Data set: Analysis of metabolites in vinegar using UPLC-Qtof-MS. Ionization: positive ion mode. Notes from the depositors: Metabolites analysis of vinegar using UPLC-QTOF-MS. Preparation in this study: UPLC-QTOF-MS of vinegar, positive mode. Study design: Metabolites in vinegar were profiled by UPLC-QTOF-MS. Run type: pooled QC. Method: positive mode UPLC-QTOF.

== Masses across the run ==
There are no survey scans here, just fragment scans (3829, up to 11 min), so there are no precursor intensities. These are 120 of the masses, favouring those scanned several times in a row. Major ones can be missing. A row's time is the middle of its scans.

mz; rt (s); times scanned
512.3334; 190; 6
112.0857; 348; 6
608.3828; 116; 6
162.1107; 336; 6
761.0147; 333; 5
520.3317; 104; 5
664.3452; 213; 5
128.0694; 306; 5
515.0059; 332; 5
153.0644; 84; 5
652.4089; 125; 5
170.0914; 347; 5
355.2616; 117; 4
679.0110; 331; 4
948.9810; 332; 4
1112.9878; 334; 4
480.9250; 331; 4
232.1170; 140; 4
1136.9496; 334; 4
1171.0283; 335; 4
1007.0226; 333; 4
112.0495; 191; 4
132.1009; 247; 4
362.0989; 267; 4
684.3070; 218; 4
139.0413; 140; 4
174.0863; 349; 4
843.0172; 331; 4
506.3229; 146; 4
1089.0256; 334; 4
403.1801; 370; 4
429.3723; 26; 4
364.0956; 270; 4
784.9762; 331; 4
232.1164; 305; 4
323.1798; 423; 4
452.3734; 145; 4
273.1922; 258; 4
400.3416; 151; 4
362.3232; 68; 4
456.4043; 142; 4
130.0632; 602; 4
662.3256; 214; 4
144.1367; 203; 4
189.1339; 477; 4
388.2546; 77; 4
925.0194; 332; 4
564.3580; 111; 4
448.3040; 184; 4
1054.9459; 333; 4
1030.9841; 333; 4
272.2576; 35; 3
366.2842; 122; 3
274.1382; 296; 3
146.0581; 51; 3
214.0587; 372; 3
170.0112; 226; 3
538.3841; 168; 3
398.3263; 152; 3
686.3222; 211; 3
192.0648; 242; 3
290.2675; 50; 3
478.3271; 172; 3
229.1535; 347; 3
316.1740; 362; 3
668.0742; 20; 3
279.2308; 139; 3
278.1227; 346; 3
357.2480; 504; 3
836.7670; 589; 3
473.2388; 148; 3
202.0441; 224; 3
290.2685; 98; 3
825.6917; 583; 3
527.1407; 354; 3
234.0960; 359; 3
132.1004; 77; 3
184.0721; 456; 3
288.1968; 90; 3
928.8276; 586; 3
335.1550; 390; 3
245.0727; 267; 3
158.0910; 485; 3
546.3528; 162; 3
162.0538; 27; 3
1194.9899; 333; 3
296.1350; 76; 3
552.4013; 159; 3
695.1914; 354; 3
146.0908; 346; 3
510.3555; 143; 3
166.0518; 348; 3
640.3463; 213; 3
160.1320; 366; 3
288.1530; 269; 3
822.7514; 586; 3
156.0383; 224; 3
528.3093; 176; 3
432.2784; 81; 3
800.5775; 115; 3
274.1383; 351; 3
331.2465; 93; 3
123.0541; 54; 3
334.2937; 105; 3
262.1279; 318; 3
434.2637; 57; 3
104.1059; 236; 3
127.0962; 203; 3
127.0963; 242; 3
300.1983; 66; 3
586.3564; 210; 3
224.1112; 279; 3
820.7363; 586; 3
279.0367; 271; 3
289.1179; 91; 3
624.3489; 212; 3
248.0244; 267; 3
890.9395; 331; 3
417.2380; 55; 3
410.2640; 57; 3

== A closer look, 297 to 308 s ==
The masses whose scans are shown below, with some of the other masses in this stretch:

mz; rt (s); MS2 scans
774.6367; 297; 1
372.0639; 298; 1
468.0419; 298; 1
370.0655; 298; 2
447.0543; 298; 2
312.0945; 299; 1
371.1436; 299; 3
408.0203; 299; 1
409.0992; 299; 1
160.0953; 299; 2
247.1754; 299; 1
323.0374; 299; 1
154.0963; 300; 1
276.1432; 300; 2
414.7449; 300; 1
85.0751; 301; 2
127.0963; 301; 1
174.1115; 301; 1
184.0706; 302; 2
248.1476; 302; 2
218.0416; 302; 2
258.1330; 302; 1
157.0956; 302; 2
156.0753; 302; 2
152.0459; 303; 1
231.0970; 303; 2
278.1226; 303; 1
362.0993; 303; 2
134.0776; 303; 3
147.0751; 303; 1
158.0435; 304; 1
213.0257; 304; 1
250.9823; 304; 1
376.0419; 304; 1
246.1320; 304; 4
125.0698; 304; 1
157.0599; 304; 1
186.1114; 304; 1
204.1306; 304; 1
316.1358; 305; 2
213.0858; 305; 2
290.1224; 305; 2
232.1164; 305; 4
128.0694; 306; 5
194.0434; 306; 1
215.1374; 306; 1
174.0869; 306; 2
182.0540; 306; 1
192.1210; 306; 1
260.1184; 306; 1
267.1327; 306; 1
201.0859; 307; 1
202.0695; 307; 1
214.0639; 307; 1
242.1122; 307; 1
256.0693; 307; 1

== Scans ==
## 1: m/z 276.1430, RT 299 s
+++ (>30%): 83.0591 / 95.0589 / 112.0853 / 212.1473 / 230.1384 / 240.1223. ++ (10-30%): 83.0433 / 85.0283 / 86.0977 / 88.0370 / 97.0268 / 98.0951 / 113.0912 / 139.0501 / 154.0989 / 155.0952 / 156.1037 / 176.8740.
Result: Composition C12H22NO6+; not identified further. Another ion of the same compound would help confirm this.

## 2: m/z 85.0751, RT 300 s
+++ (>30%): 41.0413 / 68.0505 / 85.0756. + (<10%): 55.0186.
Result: Best ion formula, uncertain: C4H9N2+. May be an in-source fragment.

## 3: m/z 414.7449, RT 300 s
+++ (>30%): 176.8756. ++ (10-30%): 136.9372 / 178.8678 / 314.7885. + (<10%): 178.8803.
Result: Likely inorganic or metal-containing ion. Confidence 0.80.

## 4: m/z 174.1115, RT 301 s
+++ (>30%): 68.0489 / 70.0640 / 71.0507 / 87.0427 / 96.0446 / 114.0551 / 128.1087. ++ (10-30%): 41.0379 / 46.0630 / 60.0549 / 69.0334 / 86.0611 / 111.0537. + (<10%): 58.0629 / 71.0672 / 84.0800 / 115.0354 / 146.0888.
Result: Ion C8H16NO3+, likely [M+H]+ of C8H15NO3; structure open. Confidence 0.93.
Annotated peaks:
- m/z 114.0551 C5H8NO2+ loss of C3H8O
- m/z 96.0446 C5H6NO+
- m/z 87.0427 C4H7O2+ loss of C4H9NO
- m/z 86.0611 C4H8NO+ loss of C4H8O2
- m/z 84.0800 C5H10N+ loss of C3H6O3
- m/z 71.0507 C4H7O+ loss of C4H9NO2
- m/z 70.0640 C4H8N+ loss of C4H8O3
- m/z 69.0334 C4H5O+ loss of C4H11NO2
- m/z 68.0489 C4H6N+ loss of C4H10O3
- m/z 46.0630 C2H8N+ loss of C6H8O3
- m/z 41.0379 C3H5+ loss of C5H11NO3

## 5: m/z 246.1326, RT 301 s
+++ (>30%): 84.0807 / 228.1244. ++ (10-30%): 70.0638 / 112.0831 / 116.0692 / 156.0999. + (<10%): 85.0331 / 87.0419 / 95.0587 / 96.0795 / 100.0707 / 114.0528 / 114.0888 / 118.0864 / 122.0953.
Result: Mass differences fit H2O to 228.1244, C6H10O5 to 84.0807. Candidate ion formulas, none certain: C11H20NO5+, score 0.81. The first would be C11H19NO5 as [M+H]+. If C11H20NO5+: assigned product ions: 228.1244 C11H18NO4+, 156.0999 C8H14NO2+, 116.0692 C5H10NO2+, 114.0528 C5H8NO2+, 96.0795 C6H10N+, 87.0419 C4H7O2+, 84.0807 C5H10N+, 70.0638 C4H8N+. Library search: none.

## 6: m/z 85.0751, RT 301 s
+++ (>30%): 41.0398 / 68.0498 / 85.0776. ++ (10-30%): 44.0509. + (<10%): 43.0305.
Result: Composition C4H9N2+; not identified further. May be an in-source fragment. Confidence 1.00.
Annotated peaks:
- m/z 85.0776 C4H9N2+ (precursor)
- m/z 68.0498 C4H6N+ loss of NH3
- m/z 44.0509 C2H6N+ loss of C2H3N
- m/z 41.0398 C3H5+ loss of CH4N2

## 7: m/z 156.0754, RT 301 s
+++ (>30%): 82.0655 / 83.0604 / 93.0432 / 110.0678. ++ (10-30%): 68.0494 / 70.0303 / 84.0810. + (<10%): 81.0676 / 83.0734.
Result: Composition C6H10N3O2+; not identified further. Confidence 1.00. Likely class: Carboxylic acids and derivatives. May be an in-source fragment.
Annotated peaks:
- m/z 93.0432 C5H5N2+ loss of CH5NO2
- m/z 84.0810 C5H10N+ loss of CN2O2
- m/z 83.0604 C4H7N2+ loss of C2H3NO2
- m/z 82.0655 C5H8N+ loss of CH2N2O2
- m/z 70.0303 C3H4NO+ loss of C3H6N2O
- m/z 68.0494 C4H6N+ loss of C2H4N2O2

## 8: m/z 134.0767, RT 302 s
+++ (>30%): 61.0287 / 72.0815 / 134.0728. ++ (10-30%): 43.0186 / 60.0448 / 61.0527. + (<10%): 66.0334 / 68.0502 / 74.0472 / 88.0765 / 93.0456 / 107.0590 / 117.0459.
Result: Small ions: 72.0815 C4H10N+. No confident formula. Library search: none.

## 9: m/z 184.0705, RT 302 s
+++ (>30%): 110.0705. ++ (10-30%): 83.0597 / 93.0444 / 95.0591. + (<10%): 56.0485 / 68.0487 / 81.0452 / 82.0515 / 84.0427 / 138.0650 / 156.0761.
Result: Composition C7H10N3O3+; not identified further. Confidence 1.00. Likely class: Carboxylic acids and derivatives.
Annotated peaks:
- m/z 110.0705 C5H8N3+ loss of C2H2O3
- m/z 95.0591 C5H7N2+ loss of C2H3NO3
- m/z 93.0444 C5H5N2+ loss of C2H5NO3
- m/z 83.0597 C4H7N2+ loss of C3H3NO3

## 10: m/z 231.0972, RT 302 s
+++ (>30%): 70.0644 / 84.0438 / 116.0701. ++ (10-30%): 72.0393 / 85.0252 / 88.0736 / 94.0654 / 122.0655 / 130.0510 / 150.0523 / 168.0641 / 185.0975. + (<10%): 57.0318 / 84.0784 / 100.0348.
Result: Best ion formula, uncertain: C9H15N2O5+. Confidence 0.73.
Annotated peaks:
- m/z 168.0641 C8H10NO3+ loss of CH5NO2
- m/z 130.0510 C5H8NO3+ loss of C4H7NO2
- m/z 116.0701 C5H10NO2+ loss of C4H5NO3
- m/z 94.0654 C6H8N+ loss of C3H7NO5
- m/z 88.0736 C4H10NO+ loss of C5H5NO4
- m/z 84.0438 C4H6NO+ loss of C5H9NO4
- m/z 70.0644 C4H8N+ loss of C5H7NO5
- m/z 57.0318 C3H5O+ loss of C6H10N2O4

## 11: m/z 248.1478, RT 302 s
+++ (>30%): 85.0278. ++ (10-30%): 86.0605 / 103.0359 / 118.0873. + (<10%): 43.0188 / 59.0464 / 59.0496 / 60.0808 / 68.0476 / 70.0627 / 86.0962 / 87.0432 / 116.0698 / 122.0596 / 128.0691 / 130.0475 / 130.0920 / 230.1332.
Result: Lipid: CAR 4:0;O (C11H21NO5, [M+H]+). The places of the oxygens and of any double bond are not determined.
Annotated peaks:
- m/z 128.0691 C6H10NO2+ loss of C5H12O3
- m/z 118.0873 C5H12NO2+ loss of C6H10O3
- m/z 87.0432 C4H7O2+ loss of C7H15NO3
- m/z 86.0962 C5H12N+ loss of C6H10O5
- m/z 86.0605 C4H8NO+ loss of C7H14O4
- m/z 85.0278 C4H5O2+ loss of C7H17NO3

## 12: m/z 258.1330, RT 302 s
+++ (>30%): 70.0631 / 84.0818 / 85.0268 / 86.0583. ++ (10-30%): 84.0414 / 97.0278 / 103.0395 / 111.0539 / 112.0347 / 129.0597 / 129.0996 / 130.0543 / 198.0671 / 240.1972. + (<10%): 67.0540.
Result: Small ions: 86.0583 C4H8NO+, 84.0818 C5H10N+, 70.0631 C4H8N+. Commonly read as 84.0818 (lysine or pipecolate immonium), 70.0631 (proline immonium), though other structures fit. No confident formula. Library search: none.

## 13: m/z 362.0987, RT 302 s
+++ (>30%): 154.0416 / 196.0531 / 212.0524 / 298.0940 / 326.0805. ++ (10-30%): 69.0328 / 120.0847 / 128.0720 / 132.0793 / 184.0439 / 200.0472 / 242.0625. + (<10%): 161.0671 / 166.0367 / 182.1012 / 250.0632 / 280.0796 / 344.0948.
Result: Ion C15H21ClNO7+, likely [M+H]+ of C15H20ClNO7; structure open. A better scan would help confirm this. Confidence 0.91.
Annotated peaks:
- m/z 326.0805 C15H17ClNO5+ loss of 2 H2O
- m/z 298.0940 C13H16NO7+ loss of C2H5Cl
- m/z 280.0796 C13H14NO6+
- m/z 250.0632 C13H13ClNO2+
- m/z 242.0625 C10H12NO6+ loss of C5H9ClO
- m/z 212.0524 C9H10NO5+ loss of C6H11ClO2
- m/z 200.0472 C9H11ClNO2+ loss of C6H10O5
- m/z 196.0531 C10H11ClNO+ loss of C5H10O6
- m/z 184.0439 C4H10NO7+ loss of C11H11Cl
- m/z 182.1012 C6H16NO5+ loss of C9H5ClO2
- m/z 154.0416 C8H9ClN+
- m/z 132.0793 C9H10N+
- m/z 69.0328 C4H5O+

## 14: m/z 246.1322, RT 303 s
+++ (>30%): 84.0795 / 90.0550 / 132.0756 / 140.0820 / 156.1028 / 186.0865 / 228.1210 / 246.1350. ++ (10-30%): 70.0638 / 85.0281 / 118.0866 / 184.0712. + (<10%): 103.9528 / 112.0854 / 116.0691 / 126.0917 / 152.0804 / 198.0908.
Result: Mass differences fit H2O to 228.1210, C6H10O5 to 84.0795. Small ions: 156.1028 C8H14NO2+, 118.0866 C5H12NO2+, 116.0691 C5H10NO2+, 90.0550 C3H8NO2+, 84.0795 C5H10N+, 70.0638 C4H8N+. Commonly read as 84.0795 (lysine or pipecolate immonium), 70.0638 (proline immonium), though other structures fit. No confident formula. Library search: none.

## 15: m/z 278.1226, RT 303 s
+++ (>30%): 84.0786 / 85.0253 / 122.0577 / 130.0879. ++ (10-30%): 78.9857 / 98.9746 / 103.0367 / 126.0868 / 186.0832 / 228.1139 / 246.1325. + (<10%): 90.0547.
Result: Small ions: 103.0367 C4H7O3+, 90.0547 C3H8NO2+, 84.0786 C5H10N+. Commonly read as 84.0786 (lysine or pipecolate immonium), though other structures fit. No confident formula. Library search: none.

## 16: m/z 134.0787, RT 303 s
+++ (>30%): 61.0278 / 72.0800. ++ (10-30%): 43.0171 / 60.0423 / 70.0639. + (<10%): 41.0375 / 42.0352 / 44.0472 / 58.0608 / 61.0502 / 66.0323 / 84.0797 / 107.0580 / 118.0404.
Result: Mass differences fit CH2O2 + H2O to 70.0639, C3H9NO2 to 43.0171. Small ions: 72.0800 C4H10N+, 70.0639 C4H8N+, 61.0278 C2H5O2+, 60.0423 C2H6NO+, 43.0171 C2H3O+. Commonly read as 70.0639 (proline immonium), though other structures fit. No confident formula. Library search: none.

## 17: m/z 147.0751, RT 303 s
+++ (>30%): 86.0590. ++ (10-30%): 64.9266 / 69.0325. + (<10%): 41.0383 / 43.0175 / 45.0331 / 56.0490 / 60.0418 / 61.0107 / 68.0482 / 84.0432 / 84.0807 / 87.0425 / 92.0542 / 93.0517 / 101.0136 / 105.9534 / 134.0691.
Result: [M+H]+ of C5H10N2O3; best candidate, uncertain: 4-Ureido-butyric acid, NC(=O)NCCCC(=O)O. Confidence 0.62. Likely class: Carboxylic acids and derivatives.
Candidates for C5H10N2O3 [M+H]+, with the chance of each:
- 4-Ureido-butyric acid, NC(=O)NCCCC(=O)O (0.62)
- not listed (0.38)
Annotated peaks:
- m/z 86.0590 C4H8NO+ loss of CH3NO2
- m/z 84.0432 C4H6NO+ loss of CH5NO2
- m/z 69.0325 C4H5O+ loss of CH6N2O2

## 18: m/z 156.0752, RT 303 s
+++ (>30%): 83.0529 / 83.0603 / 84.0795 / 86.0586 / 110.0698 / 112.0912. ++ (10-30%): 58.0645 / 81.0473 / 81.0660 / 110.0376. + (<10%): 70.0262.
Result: Ion C6H10N3O2+, likely [M+H]+ of C6H9N3O2; structure open. Confidence 0.99.
Candidates for C6H9N3O2 [M+H]+, with the chance of each:
- histidine, NC(Cc1c[nH]cn1)C(=O)O (0.30)
- not listed (0.70)
Annotated peaks:
- m/z 110.0698 C5H8N3+ loss of CH2O2
- m/z 86.0586 C4H8NO+ loss of C2H2N2O
- m/z 84.0795 C5H10N+ loss of CN2O2
- m/z 83.0603 C4H7N2+ loss of C2H3NO2
- m/z 58.0645 C3H8N+ loss of C3H2N2O2

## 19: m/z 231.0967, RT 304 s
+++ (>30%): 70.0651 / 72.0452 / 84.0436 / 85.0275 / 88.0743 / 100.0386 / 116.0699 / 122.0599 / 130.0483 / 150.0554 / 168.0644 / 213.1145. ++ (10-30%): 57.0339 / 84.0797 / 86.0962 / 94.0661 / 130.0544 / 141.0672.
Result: Candidate ion formulas, none certain: C9H15N2O5+, score 0.58. The first would be C9H14N2O5 as [M+H]+. If C9H15N2O5+: fragments: 168.0644 C8H10NO3+, 150.0554 C8H8NO2+, 130.0483 C5H8NO3+, 122.0599 C7H8NO+, 116.0699 C5H10NO2+, 100.0386 C4H6NO2+, 94.0661 C6H8N+, 88.0743 C4H10NO+, 86.0962 C5H12N+, 85.0275 C4H5O2+, 84.0797 C5H10N+, 84.0436 C4H6NO+, 72.0452 C3H6NO+, 70.0651 C4H8N+, 57.0339 C3H5O+. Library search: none.

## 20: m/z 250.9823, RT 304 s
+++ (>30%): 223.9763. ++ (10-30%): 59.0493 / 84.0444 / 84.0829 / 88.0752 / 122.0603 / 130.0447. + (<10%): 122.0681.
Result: No confident formula. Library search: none.

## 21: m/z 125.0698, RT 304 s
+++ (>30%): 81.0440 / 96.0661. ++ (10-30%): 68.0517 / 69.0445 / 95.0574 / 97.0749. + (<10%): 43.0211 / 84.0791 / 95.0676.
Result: Ion C6H9N2O+, likely [M+H]+ of C6H8N2O; structure open. Confidence 0.94.
Candidates for C6H8N2O [M+H]+, with the chance of each:
- 2-(3-methylimidazol-4-yl)acetaldehyde, Cn1cncc1CC=O (0.20)
- Cn1cnc(CC=O)c1 (0.19)
- 4-methylpyrazine-1-carbaldehyde, CN1C=CN(C=O)C=C1 (0.03)
- not listed (0.58)
Annotated peaks:
- m/z 97.0749 C5H9N2+ loss of CO
- m/z 81.0440 C4H5N2+ loss of C2H4O
- m/z 69.0445 C3H5N2+ loss of C3H4O

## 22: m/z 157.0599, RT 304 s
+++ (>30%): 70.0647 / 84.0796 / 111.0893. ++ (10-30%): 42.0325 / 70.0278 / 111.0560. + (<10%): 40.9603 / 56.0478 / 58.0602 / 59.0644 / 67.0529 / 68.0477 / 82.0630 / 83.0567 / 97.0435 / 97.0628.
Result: Ion C6H9N2O3+, likely [M+H]+ of C6H8N2O3; structure open. Confidence 0.92.
Annotated peaks:
- m/z 111.0560 C5H7N2O+ loss of CH2O2
- m/z 82.0630 C5H8N+ loss of CHNO3
- m/z 70.0647 C4H8N+ loss of C2HNO3
- m/z 70.0278 C3H4NO+ loss of C3H5NO2
- m/z 68.0477 C4H6N+ loss of C2H3NO3
- m/z 56.0478 C3H6N+ loss of C3H3NO3
- m/z 42.0325 C2H4N+ loss of C4H5NO3

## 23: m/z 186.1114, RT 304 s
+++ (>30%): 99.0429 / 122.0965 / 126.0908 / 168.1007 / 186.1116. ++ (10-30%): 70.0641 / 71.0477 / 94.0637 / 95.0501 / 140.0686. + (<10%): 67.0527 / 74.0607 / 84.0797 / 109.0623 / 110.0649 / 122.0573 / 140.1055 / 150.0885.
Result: Composition C9H16NO3+; not identified further. Confidence 0.99.
Annotated peaks:
- m/z 186.1116 C9H16NO3+ (precursor)
- m/z 168.1007 C9H14NO2+ loss of H2O
- m/z 140.1055 C8H14NO+ loss of CH2O2
- m/z 140.0686 C7H10NO2+ loss of C2H6O
- m/z 126.0908 C7H12NO+ loss of C2H4O2
- m/z 122.0965 C8H12N+ loss of CH2O2 + H2O
- m/z 99.0429 C5H7O2+ loss of C4H9NO
- m/z 95.0501 C6H7O+ loss of C3H9NO2
- m/z 94.0637 C6H8N+ loss of C3H8O3
- m/z 84.0797 C5H10N+ loss of C4H6O3
- m/z 74.0607 C3H8NO+ loss of C6H8O2
- m/z 71.0477 C4H7O+ loss of C5H9NO2
- m/z 70.0641 C4H8N+ loss of C5H8O3
- m/z 67.0527 C5H7+ loss of C4H9NO3

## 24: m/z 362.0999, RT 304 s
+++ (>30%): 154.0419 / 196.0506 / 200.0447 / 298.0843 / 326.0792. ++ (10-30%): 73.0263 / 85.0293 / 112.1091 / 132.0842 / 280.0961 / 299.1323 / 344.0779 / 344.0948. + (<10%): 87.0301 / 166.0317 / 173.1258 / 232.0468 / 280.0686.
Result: Ion C15H21ClNO7+, likely [M+H]+ of C15H20ClNO7; structure open. Confidence 0.92.
Candidates for C15H20ClNO7 [M+H]+, with the chance of each:
- O=C(O)C(Cc1ccc(Cl)cc1)NCC1(O)OC(CO)C(O)C1O (in silico) (0.06)
- O=C(O)C(Cc1ccc(Cl)cc1)NCC1(O)OCC(O)C(O)C1O (in silico) (0.04)
- not listed (0.90)
Annotated peaks:
- m/z 326.0792 C15H17ClNO5+ loss of 2 H2O
- m/z 298.0843 C14H17ClNO4+ loss of CH2O2 + H2O
- m/z 280.0961 C11H19ClNO5+ loss of C4H2O2
- m/z 232.0468 C8H10NO7+ loss of C7H11Cl
- m/z 200.0447 C9H11ClNO2+ loss of C6H10O5
- m/z 196.0506 C10H11ClNO+ loss of C5H10O6
- m/z 154.0419 C8H9ClN+
- m/z 85.0293 C4H5O2+
- m/z 73.0263 C3H5O2+

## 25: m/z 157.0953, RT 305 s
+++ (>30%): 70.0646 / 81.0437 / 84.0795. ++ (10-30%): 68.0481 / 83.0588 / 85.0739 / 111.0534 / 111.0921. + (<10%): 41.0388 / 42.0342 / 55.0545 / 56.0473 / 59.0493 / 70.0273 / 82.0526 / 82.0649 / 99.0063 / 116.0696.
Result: Mass differences fit C2H6O to 111.0534. Candidate ion formulas, none certain: C7H13N2O2+, score 0.63. The first would be C7H12N2O2 as [M+H]+. If C7H13N2O2+: peaks explained: 116.0696 C5H10NO2+, 111.0921 C6H11N2+, 111.0534 C5H7N2O+, 85.0739 C4H9N2+, 84.0795 C5H10N+, 83.0588 C4H7N2+, 81.0437 C4H5N2+, 70.0646 C4H8N+, 68.0481 C4H6N+, 56.0473 C3H6N+, 55.0545 C4H7+, 42.0342 C2H4N+. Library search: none.

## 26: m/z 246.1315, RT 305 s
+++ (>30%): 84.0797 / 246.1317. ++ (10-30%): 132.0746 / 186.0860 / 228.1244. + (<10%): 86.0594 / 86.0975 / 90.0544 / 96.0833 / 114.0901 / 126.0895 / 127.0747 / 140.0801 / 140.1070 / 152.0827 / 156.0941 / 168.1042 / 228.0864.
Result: Level 4: C11H20NO5+.
Annotated peaks:
- m/z 246.1317 C11H20NO5+ (precursor)
- m/z 228.1244 C11H18NO4+ loss of H2O
- m/z 126.0895 C7H12NO+ loss of C4H8O4
- m/z 114.0901 C6H12NO+ loss of C5H8O4
- m/z 90.0544 C3H8NO2+ loss of C8H12O3
- m/z 86.0594 C4H8NO+ loss of C7H12O4
- m/z 84.0797 C5H10N+ loss of C6H10O5

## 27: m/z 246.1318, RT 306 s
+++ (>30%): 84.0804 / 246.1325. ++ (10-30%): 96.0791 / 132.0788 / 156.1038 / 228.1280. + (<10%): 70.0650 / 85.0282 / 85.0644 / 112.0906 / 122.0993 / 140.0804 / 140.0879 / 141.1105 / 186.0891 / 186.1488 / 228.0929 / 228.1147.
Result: Mass differences fit C6H10O5 to 84.0804. Small ions: 84.0804 C5H10N+, 70.0650 C4H8N+. Commonly read as 84.0804 (lysine or pipecolate immonium), though other structures fit. Candidate ion formulas, none certain: C11H20NO5+, score 0.35. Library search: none.

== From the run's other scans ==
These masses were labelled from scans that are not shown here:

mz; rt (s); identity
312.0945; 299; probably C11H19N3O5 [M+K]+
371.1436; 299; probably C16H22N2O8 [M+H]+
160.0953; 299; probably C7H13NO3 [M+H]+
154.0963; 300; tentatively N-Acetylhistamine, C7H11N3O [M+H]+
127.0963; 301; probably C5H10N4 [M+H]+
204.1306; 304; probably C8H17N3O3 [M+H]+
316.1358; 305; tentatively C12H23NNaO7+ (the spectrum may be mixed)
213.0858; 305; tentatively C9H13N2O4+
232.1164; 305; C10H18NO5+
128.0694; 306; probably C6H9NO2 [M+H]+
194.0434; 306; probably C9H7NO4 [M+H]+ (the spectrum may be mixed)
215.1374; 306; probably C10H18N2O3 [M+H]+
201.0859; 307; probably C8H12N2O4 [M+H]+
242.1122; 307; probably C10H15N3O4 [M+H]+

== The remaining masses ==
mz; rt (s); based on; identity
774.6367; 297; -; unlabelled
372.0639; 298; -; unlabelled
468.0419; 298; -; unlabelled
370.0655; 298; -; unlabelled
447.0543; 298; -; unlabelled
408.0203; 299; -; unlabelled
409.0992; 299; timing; probably [M+K]+ of the molecule that gives 371.1436 (C16H22N2O8)
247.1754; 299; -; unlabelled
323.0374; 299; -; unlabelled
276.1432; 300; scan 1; probably C12H22NO6+
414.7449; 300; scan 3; probably an inorganic or metal-containing ion
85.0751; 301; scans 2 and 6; tentatively C4H9N2+
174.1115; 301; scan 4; probably C8H15NO3 [M+H]+
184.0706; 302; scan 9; C7H10N3O3+
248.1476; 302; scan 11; CAR 4:0;O, C11H21NO5 [M+H]+
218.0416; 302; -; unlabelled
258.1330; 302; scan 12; unlabelled
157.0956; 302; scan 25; unlabelled
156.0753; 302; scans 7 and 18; probably C6H9N3O2 [M+H]+
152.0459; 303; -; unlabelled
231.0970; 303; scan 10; tentatively C9H15N2O5+
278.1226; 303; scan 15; unlabelled
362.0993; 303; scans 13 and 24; probably C15H20ClNO7 [M+H]+
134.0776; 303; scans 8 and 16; unlabelled
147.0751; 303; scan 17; tentatively 4-Ureido-butyric acid, C5H10N2O3 [M+H]+
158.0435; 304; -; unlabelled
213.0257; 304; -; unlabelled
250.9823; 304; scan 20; unlabelled
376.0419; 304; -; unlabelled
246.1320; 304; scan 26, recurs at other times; C11H20NO5+ (perhaps background, or a peak's tail)
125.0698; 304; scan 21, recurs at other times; probably C6H8N2O [M+H]+ (perhaps background, or a peak's tail)
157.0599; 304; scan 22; probably C6H8N2O3 [M+H]+
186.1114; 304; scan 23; C9H16NO3+
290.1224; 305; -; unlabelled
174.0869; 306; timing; probably [M+NH4]+ of the molecule that gives 157.0599 (C6H8N2O3)
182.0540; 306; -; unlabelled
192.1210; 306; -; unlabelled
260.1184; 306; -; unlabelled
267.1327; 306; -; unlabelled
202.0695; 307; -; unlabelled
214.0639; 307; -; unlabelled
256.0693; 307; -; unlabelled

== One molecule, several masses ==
- At 299 s, 2 masses probably come from one molecule, C16H22N2O8: 371.1436 [M+H]+ and 409.0992 [M+K]+.
- At 304 s, 2 masses probably come from one molecule, C6H8N2O3: 157.0599 [M+H]+ and 174.0869 [M+NH4]+.